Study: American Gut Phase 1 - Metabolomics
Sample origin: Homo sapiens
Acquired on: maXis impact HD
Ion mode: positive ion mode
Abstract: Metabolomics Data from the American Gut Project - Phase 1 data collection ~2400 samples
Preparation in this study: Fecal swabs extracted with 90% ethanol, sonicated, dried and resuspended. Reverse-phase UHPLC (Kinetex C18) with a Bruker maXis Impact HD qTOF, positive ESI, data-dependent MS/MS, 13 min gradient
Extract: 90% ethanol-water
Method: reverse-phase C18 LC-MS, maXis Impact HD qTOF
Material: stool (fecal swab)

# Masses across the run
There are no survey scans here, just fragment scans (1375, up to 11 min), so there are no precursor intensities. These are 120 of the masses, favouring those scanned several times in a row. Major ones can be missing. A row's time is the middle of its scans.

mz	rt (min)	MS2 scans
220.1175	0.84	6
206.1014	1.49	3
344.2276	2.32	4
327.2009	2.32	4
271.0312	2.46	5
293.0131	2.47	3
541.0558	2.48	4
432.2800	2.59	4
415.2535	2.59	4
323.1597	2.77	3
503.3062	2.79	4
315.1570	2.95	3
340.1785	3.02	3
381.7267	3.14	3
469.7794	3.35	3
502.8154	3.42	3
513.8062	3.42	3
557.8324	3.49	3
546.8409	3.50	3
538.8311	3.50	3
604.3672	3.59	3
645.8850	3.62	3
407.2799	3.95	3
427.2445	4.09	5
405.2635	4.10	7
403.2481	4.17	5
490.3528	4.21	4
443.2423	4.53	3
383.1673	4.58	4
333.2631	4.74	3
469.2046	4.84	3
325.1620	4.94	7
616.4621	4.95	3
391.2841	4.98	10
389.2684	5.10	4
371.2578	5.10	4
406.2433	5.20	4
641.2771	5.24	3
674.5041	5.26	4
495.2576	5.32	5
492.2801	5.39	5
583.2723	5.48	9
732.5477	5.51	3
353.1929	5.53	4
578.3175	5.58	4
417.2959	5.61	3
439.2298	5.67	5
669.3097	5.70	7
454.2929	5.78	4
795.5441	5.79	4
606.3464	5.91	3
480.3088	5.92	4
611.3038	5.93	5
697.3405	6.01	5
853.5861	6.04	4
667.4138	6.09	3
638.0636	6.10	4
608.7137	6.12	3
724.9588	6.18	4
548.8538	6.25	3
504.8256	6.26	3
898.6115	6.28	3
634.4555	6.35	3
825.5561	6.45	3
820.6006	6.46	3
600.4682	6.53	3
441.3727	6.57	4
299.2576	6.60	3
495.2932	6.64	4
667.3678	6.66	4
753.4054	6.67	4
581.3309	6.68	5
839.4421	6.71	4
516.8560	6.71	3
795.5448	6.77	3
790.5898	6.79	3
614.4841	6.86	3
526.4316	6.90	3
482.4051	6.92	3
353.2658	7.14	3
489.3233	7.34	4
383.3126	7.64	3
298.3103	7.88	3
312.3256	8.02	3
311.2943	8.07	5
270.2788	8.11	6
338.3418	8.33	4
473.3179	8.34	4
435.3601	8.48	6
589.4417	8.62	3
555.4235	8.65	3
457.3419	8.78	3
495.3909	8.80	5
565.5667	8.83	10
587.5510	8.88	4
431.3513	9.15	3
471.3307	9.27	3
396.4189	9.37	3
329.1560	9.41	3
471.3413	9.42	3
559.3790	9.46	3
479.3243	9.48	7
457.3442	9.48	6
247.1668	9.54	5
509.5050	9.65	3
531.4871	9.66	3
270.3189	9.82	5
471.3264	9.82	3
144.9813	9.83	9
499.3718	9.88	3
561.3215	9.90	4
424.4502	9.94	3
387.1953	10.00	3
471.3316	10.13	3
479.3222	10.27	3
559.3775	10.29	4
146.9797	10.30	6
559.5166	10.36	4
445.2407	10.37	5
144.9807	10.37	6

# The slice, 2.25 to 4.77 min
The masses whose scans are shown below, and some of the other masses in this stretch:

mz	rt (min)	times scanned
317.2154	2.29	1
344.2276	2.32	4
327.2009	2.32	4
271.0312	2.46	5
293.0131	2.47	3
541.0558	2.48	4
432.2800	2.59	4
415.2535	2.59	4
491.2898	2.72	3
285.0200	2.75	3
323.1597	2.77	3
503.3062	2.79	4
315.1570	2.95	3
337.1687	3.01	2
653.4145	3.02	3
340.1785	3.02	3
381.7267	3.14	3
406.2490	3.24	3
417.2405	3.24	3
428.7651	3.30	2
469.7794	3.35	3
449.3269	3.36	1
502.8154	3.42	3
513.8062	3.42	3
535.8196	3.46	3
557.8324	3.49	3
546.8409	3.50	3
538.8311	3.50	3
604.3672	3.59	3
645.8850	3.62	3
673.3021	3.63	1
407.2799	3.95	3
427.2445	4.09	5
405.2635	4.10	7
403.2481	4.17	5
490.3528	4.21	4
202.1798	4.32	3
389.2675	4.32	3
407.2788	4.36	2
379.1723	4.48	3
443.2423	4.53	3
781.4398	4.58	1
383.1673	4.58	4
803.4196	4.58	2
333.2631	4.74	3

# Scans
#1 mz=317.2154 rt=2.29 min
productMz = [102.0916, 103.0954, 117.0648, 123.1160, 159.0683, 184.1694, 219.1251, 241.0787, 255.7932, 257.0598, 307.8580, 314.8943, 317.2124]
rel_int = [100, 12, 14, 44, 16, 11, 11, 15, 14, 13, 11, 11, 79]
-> By mass alone: 123.1160 C9H15+, 117.0648 C4H9N2O2+, 102.0916 C5H12NO+.

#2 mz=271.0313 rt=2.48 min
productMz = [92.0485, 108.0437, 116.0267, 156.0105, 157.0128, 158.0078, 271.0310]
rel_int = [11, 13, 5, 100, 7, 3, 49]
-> Putatively sulfamethizole (C9H10N4O2S2, [M+H]+): Cc1nnc(NS(=O)(=O)c2ccc(N)cc2)s1 Stereochemistry is not determined. Compound class: Benzene and substituted derivatives.
Annotated peaks: m/z 92.0485 C6H6N+ (C3H5N3O2S2 lost); m/z 108.0437 C6H6NO+ (C3H5N3OS2 lost); m/z 116.0267 C3H6N3S+ (C6H5NO2S lost); m/z 156.0105 C6H6NO2S+ (C3H5N3S lost); m/z 271.0310 precursor

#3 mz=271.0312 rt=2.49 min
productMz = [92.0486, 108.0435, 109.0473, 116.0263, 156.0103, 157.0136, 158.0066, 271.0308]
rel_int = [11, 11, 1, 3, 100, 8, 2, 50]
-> [M+H]+ of sulfamethizole (C9H10N4O2S2); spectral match. c1(S(=O)(=O)Nc2nnc(C)s2)ccc(N)cc1 A positional isomer or stereoisomer could give the same spectrum. Compound class: Benzenoids / Benzene and substituted derivatives.
Annotated peaks: m/z 92.0486 C6H6N+ (C3H5N3O2S2 lost); m/z 108.0435 C6H6NO+ (C3H5N3OS2 lost); m/z 156.0103 C6H6NO2S+ (C3H5N3S lost); m/z 271.0308 precursor

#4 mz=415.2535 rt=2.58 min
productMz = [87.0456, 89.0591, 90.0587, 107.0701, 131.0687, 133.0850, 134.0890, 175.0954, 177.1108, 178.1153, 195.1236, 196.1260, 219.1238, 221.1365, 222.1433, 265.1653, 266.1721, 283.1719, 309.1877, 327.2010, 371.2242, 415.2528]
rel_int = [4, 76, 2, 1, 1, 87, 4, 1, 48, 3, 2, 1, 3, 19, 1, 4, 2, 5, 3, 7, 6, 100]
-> Neutral formula C18H38O10 ([M+H]+); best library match Nonaethylene glycol, SMILES OCCOCCOCCOCCOCCOCCOCCOCCOCCO. Compound class: Organic oxygen compounds / Organooxygen compounds.
Annotated peaks: m/z 89.0591 C4H9O2+; m/z 107.0701 C4H11O3+; m/z 133.0850 C6H13O3+; m/z 175.0954 C8H15O4+; m/z 177.1108 C8H17O4+; m/z 265.1653 C12H25O6+ (C6H14O4 lost); m/z 327.2010 C14H31O8+ (C4H8O2 lost); m/z 415.2528 precursor

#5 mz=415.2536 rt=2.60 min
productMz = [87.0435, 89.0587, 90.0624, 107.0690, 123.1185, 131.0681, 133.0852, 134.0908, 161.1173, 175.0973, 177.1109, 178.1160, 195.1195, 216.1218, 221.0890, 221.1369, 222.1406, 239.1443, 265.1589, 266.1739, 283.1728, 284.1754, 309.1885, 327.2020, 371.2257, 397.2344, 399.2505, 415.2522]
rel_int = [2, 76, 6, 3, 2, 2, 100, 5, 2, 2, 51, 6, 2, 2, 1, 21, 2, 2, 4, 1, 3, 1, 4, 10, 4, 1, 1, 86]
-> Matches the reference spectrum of Nonaethylene glycol. Formula C18H38O10, ion [M+H]+, structure OCCOCCOCCOCCOCCOCCOCCOCCOCCO. Isomers are not excluded.
Annotated peaks: m/z 87.0435 C4H7O2+; m/z 89.0587 C4H9O2+; m/z 133.0852 C6H13O3+; m/z 161.1173 C8H17O3+; m/z 177.1109 C8H17O4+; m/z 221.1369 C10H21O5+ (C8H18O5 lost); m/z 283.1728 C12H27O7+ (C6H12O3 lost); m/z 309.1885 C14H29O7+ (C4H10O3 lost); m/z 327.2020 C14H31O8+ (C4H8O2 lost); m/z 371.2257 C16H35O9+ (C2H4O lost); m/z 415.2522 precursor

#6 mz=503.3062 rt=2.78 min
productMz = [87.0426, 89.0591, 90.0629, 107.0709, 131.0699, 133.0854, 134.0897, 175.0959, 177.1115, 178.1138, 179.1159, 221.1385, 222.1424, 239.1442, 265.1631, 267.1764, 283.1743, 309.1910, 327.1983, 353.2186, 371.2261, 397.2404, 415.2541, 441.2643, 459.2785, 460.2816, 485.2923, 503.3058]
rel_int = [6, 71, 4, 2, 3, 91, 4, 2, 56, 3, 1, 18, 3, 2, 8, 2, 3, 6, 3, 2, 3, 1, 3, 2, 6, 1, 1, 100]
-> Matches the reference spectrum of undecaethylene glycol. Formula C22H46O12, ion [M+H]+, structure OCCOCCOCCOCCOCCOCCOCCOCCOCCOCCOCCO.
Annotated peaks: m/z 89.0591 C4H9O2+; m/z 107.0709 C4H11O3+; m/z 131.0699 C6H11O3+; m/z 133.0854 C6H13O3+; m/z 175.0959 C8H15O4+; m/z 177.1115 C8H17O4+; m/z 221.1385 C10H21O5+; m/z 265.1631 C12H25O6+; m/z 283.1743 C12H27O7+; m/z 503.3058 precursor

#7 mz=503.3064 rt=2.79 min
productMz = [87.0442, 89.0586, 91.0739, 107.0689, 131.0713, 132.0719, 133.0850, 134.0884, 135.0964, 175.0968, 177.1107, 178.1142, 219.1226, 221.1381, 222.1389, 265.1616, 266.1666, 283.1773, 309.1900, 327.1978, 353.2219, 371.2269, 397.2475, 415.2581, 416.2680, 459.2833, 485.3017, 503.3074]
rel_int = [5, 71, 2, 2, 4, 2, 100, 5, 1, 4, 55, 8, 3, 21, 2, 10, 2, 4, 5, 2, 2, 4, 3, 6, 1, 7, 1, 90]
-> Level 2: undecaethylene glycol | C22H46O12 | [M+H]+ | OCCOCCOCCOCCOCCOCCOCCOCCOCCOCCOCCO.
Annotated peaks: m/z 87.0442 C4H7O2+; m/z 89.0586 C4H9O2+; m/z 133.0850 C6H13O3+; m/z 175.0968 C8H15O4+; m/z 177.1107 C8H17O4+; m/z 221.1381 C10H21O5+; m/z 503.3074 precursor

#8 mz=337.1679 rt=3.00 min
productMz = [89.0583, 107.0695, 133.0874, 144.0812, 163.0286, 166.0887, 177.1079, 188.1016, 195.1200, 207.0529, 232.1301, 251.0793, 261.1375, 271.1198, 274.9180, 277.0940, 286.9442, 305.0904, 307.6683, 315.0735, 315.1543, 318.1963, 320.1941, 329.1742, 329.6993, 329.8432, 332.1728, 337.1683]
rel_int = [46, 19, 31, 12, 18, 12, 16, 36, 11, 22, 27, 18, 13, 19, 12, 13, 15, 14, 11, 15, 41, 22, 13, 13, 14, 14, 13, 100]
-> By mass alone: 144.0812 C10H10N+, 107.0695 C4H11O3+.

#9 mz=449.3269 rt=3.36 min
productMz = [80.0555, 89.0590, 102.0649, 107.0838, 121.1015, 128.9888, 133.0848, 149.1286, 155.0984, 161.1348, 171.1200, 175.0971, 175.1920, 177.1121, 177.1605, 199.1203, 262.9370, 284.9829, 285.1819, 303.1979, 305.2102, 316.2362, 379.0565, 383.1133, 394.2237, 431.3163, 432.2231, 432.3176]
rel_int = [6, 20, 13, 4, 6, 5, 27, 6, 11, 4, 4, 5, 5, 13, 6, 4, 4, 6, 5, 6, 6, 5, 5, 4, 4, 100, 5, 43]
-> Tentative composition C27H45O5+.
Annotated peaks: m/z 121.1015 C9H13+; m/z 175.0971 C8H15O4+; m/z 305.2102 C19H29O3+ (C8H16O2 lost); m/z 431.3163 C27H43O4+ (H2O lost)

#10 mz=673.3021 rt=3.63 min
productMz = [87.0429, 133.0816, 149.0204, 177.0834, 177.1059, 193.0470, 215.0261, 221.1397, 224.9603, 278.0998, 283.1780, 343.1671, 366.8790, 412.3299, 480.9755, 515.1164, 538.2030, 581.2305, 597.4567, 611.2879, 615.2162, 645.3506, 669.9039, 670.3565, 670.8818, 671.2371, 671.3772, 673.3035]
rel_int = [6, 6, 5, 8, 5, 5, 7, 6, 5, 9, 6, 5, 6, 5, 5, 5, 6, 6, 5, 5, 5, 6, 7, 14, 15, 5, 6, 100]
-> Tentative composition C30H50NaO15+. Another ion of the same compound would help confirm this.

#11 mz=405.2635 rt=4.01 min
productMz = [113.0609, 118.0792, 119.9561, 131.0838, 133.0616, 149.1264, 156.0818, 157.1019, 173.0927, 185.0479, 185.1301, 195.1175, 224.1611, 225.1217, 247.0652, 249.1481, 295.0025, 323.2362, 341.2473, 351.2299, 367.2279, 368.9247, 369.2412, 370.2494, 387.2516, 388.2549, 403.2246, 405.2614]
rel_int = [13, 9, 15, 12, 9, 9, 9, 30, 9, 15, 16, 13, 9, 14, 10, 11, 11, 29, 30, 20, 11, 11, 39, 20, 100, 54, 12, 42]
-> Composition C24H37O5+; not identified further.
Annotated peaks: m/z 195.1175 C15H15+; m/z 249.1481 C15H21O3+ (C9H16O2 lost); m/z 323.2362 C23H31O+; m/z 341.2473 C23H33O2+ (CH2O2 + H2O lost); m/z 351.2299 C24H31O2+ (3 H2O lost); m/z 369.2412 C24H33O3+ (2 H2O lost); m/z 370.2494 C24H34O3+•; m/z 387.2516 C24H35O4+ (H2O lost); m/z 405.2614 precursor
Candidates for C24H36O5 [M+H]+, with the chance of each: 2beta,3beta-Dihydroxy-6-oxo-5alpha-chol-7-en-24-oic acid, CC(CCC(=O)O)C1CCC2C3=CC(=O)C4CC(O)C(O)CC4(C)C3CCC21C (0.12); 3alpha-Hydroxy-1,7-dioxo-5beta-cholan-24-oic Acid, CC(CCC(=O)O)C1CCC2C3C(=O)CC4CC(O)CC(=O)C4(C)C3CCC12C (0.11); 3alpha,11-Dihydroxy-12-oxo-5beta-chol-9(11)-en-24-oic Acid, CC(CCC(=O)O)C1CCC2C3CCC4CC(O)CCC4(C)C3=C(O)C(=O)C12C (0.05); not listed (0.72)

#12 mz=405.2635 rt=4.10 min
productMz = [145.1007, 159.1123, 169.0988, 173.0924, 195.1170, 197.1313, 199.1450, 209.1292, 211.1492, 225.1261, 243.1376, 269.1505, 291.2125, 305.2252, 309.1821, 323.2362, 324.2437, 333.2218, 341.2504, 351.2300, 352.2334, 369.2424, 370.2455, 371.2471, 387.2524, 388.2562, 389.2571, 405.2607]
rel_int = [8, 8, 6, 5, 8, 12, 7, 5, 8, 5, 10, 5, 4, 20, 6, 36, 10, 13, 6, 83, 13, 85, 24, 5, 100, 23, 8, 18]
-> Level 2: 3a-7,12-diketo-cholanic-acid | C24H36O5 | [M+H]+ | CC(CCC(=O)O)C1CCC2C3C(=O)CC4CC(O)CCC4(C)C3CC(=O)C12C No standard was run, so an isomer is possible. Compound class: Steroids and steroid derivatives.
Annotated peaks: m/z 195.1170 C15H15+; m/z 197.1313 C15H17+; m/z 243.1376 C16H19O2+ (C8H18O3 lost); m/z 305.2252 C23H29+; m/z 323.2362 C23H31O+; m/z 324.2437 C23H32O+•; m/z 333.2218 C24H29O+; m/z 351.2300 C24H31O2+ (3 H2O lost); m/z 369.2424 C24H33O3+ (2 H2O lost); m/z 387.2524 C24H35O4+ (H2O lost); m/z 405.2607 precursor

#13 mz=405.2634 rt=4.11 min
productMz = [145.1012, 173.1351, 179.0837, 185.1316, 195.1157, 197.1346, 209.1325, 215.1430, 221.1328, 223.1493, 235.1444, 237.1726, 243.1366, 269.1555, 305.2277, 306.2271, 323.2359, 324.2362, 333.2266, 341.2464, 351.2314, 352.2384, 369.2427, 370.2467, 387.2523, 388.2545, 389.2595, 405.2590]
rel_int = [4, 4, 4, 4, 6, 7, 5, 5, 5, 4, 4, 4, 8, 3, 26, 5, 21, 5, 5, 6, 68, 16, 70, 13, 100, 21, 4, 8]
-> 3a-7,12-diketo-cholanic-acid, C24H36O5, [M+H]+, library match (level 2). SMILES CC(CCC(=O)O)C1CCC2C3C(=O)CC4CC(O)CCC4(C)C3CC(=O)C12C No standard was run, so an isomer is possible.
Annotated peaks: m/z 185.1316 C14H17+; m/z 195.1157 C15H15+; m/z 243.1366 C16H19O2+ (C8H18O3 lost); m/z 305.2277 C23H29+; m/z 323.2359 C23H31O+; m/z 341.2464 C23H33O2+ (CH2O2 + H2O lost); m/z 351.2314 C24H31O2+ (3 H2O lost); m/z 352.2384 C24H32O2+•; m/z 369.2427 C24H33O3+ (2 H2O lost); m/z 387.2523 C24H35O4+ (H2O lost); m/z 405.2590 precursor

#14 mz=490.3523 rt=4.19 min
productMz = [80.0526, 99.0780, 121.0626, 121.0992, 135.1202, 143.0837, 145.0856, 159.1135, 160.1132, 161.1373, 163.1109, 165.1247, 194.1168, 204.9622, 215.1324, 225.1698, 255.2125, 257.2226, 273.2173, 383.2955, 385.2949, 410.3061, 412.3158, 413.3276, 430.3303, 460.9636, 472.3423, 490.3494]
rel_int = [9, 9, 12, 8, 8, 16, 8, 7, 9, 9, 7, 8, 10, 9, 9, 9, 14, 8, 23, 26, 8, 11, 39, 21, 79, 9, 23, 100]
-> Composition C29H48NO5+; not identified further. Class: Steroids and steroid derivatives.
Annotated peaks: m/z 145.0856 C7H13O3+; m/z 163.1109 C11H15O+; m/z 194.1168 C11H16NO2+; m/z 383.2955 C26H39O2+ (C3H9NO3 lost); m/z 385.2949 C22H41O5+ (C7H7N lost); m/z 410.3061 C27H40NO2+; m/z 430.3303 C27H44NO3+ (C2H4O2 lost); m/z 472.3423 C29H46NO4+ (H2O lost); m/z 490.3494 precursor
Candidates for C29H47NO5 [M+H]+, with the chance of each: CC(=O)OC1CC2C3CCC4C(=O)C(O)CCC4(C)C3CCC2(C)C1C(C)C1NCC(C)CC1O (0.10); not listed (0.90)

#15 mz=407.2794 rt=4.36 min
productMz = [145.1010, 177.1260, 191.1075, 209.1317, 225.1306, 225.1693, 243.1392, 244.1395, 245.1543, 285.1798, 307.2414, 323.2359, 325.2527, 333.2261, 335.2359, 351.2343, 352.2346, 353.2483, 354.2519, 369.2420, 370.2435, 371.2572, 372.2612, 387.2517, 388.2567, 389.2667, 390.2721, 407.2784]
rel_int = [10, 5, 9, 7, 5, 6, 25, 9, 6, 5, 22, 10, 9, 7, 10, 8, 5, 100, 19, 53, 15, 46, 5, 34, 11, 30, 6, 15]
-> Composition C24H39O5+; not identified further. Class: Steroids and steroid derivatives.
Annotated peaks: m/z 145.1010 C11H13+; m/z 177.1260 C12H17O+; m/z 209.1317 C16H17+; m/z 245.1543 C16H21O2+ (C8H18O3 lost); m/z 307.2414 C23H31+; m/z 323.2359 C23H31O+; m/z 325.2527 C23H33O+; m/z 335.2359 C24H31O+; m/z 353.2483 C24H33O2+ (3 H2O lost); m/z 371.2572 C24H35O3+ (2 H2O lost); m/z 389.2667 C24H37O4+ (H2O lost); m/z 407.2784 precursor

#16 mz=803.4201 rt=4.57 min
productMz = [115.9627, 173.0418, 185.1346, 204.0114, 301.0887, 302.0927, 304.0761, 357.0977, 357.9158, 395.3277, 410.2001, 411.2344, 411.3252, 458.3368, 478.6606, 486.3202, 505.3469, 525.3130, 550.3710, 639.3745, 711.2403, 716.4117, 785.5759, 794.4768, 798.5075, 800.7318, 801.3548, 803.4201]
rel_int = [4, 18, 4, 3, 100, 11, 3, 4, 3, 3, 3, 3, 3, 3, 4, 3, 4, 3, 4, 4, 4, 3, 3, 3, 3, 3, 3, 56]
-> Tentative composition C41H64NaO14+.
Annotated peaks: m/z 173.0418 C5H10NaO5+; m/z 301.0887 C11H18NaO8+; m/z 505.3469 C28H50NaO6+; m/z 803.4201 precursor

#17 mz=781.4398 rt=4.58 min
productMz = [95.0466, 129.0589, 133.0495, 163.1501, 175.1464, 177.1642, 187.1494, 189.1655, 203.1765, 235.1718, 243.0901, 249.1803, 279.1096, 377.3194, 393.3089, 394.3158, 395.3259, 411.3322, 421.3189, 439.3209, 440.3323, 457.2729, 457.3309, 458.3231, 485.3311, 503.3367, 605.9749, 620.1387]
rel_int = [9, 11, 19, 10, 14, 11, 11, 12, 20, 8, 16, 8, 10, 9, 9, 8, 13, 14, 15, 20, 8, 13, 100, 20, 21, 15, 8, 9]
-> Tentative composition C41H65O14+.
Annotated peaks: m/z 133.0495 C5H9O4+; m/z 177.1642 C13H21+; m/z 377.3194 C28H41+; m/z 439.3209 C29H43O3+; m/z 457.3309 C29H45O4+; m/z 485.3311 C23H49O10+; m/z 503.3367 C30H47O6+

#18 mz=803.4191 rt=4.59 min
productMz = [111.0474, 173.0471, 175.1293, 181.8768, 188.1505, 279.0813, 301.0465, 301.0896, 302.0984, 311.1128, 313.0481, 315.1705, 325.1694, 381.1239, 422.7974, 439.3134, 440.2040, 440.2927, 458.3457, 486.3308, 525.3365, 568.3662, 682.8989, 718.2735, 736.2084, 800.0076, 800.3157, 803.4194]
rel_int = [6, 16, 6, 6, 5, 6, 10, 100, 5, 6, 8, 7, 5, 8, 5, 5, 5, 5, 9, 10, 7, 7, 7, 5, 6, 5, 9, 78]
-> Composition C41H64NaO14+; not identified further.
Annotated peaks: m/z 279.0813 C21H11O+; m/z 311.1128 C15H19O7+; m/z 315.1705 C21H24NaO+; m/z 525.3365 C27H50NaO8+; m/z 803.4194 precursor

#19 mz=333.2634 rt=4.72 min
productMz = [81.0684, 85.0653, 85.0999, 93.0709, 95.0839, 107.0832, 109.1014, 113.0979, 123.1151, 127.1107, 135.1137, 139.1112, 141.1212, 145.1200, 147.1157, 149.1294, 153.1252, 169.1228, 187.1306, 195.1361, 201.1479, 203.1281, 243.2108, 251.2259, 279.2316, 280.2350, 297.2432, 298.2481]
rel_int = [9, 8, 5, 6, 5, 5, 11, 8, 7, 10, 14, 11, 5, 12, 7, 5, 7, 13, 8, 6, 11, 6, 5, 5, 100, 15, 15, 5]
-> C18H37O5+; most likely C18H36O5 as [M+H]+. No structure assigned. Class: Fatty Acyls.
Annotated peaks: m/z 85.0653 C5H9O+; m/z 109.1014 C8H13+; m/z 127.1107 C8H15O+; m/z 139.1112 C9H15O+; m/z 147.1157 C11H15+; m/z 169.1228 C10H17O2+; m/z 201.1479 C11H21O3+ (C7H16O2 lost); m/z 203.1281 C10H19O4+ (C8H18O lost); m/z 243.2108 C18H27+; m/z 279.2316 C18H31O2+ (3 H2O lost); m/z 297.2432 C18H33O3+ (2 H2O lost)
Candidates for C18H36O5 [M+H]+, with the chance of each: 10,11,12-trihydroxyoctadecanoic acid, CCCCCCC(O)C(O)C(O)CCCCCCCCC(=O)O (0.09); 9,11,12-trihydroxyoctadecanoic acid, CCCCCCC(O)C(O)CC(O)CCCCCCCC(=O)O (0.04); 9,10,12-trihydroxyoctadecanoic acid, CCCCCCC(O)CC(O)C(O)CCCCCCCC(=O)O (0.04); Isophloionolic acid, O=C(O)CCCCCCCC(O)C(O)CCCCCCCCO (0.03); not listed (0.80)

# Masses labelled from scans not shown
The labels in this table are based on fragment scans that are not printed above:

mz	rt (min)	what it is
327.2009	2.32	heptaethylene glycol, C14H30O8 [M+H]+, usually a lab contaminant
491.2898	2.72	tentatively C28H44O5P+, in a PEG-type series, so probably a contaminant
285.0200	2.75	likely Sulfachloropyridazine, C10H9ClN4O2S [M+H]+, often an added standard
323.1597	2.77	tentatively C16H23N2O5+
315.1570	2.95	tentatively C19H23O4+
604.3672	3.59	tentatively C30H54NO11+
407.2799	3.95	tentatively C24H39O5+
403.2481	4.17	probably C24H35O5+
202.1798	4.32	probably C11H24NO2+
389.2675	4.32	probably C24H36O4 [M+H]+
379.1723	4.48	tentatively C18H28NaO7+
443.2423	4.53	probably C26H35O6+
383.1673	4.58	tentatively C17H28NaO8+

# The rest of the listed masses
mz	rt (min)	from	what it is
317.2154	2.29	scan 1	unassigned
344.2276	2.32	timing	probably [M+NH4]+ of the molecule that gives 327.2009 (heptaethylene glycol), usually a lab contaminant
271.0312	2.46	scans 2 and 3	putatively sulfamethizole, C9H10N4O2S2 [M+H]+, often an added standard
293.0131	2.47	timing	probably [M+Na]+ of the molecule that gives 271.0312 (putatively sulfamethizole), often an added standard
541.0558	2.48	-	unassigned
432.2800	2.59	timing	probably [M+NH4]+ of the molecule that gives 415.2535 (putatively Nonaethylene glycol), usually a lab contaminant
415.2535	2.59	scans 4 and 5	putatively Nonaethylene glycol, C18H38O10 [M+H]+, usually a lab contaminant
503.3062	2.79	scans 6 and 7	putatively undecaethylene glycol, C22H46O12 [M+H]+, usually a lab contaminant
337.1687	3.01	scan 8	unassigned
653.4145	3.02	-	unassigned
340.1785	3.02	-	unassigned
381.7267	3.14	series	likely an ethoxylated polymer, in a series with steps of C2H4O
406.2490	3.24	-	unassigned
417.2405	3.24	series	likely an ethoxylated polymer, in a series with steps of C2H4O
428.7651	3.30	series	likely an ethoxylated polymer, in a series with steps of C2H4O
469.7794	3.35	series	likely an ethoxylated polymer, in a series with steps of C2H4O
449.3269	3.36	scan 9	tentatively C27H45O5+
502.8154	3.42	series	likely an ethoxylated polymer, in a series with steps of C2H4O
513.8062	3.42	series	likely an ethoxylated polymer, in a series with steps of C2H4O
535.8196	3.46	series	likely an ethoxylated polymer, in a series with steps of C2H4O
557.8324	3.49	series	likely an ethoxylated polymer, in a series with steps of C2H4O
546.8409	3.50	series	likely an ethoxylated polymer, in a series with steps of C2H4O
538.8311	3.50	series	likely an ethoxylated polymer, in a series with steps of C2H4O
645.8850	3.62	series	likely an ethoxylated polymer, in a series with steps of C2H4O
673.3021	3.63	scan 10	tentatively C30H50NaO15+
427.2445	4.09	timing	probably [M+Na]+ of the molecule that gives 405.2635 (putatively 3a-7,12-diketo-cholanic-acid)
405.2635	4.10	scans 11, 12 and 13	putatively 3a-7,12-diketo-cholanic-acid, C24H36O5 [M+H]+
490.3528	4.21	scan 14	C29H48NO5+
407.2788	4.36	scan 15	C24H39O5+
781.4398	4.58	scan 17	tentatively C41H65O14+
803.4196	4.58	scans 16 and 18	tentatively C41H64NaO14+
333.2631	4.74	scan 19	probably C18H36O5 [M+H]+

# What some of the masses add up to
- At 2.32 min, 2 masses probably come from one molecule, heptaethylene glycol (C14H30O8), usually a lab contaminant: 327.2009 [M+H]+ and 344.2276 [M+NH4]+.
- At 2.46 min, 2 masses probably come from one molecule, putatively sulfamethizole (C9H10N4O2S2), often an added standard: 271.0312 [M+H]+ and 293.0131 [M+Na]+.
- At 2.59 min, 2 masses probably come from one molecule, putatively Nonaethylene glycol (C18H38O10), usually a lab contaminant: 415.2535 [M+H]+ and 432.2800 [M+NH4]+.
- At 4.10 min, 2 masses probably come from one molecule, putatively 3a-7,12-diketo-cholanic-acid (C24H36O5): 405.2635 [M+H]+ and 427.2445 [M+Na]+.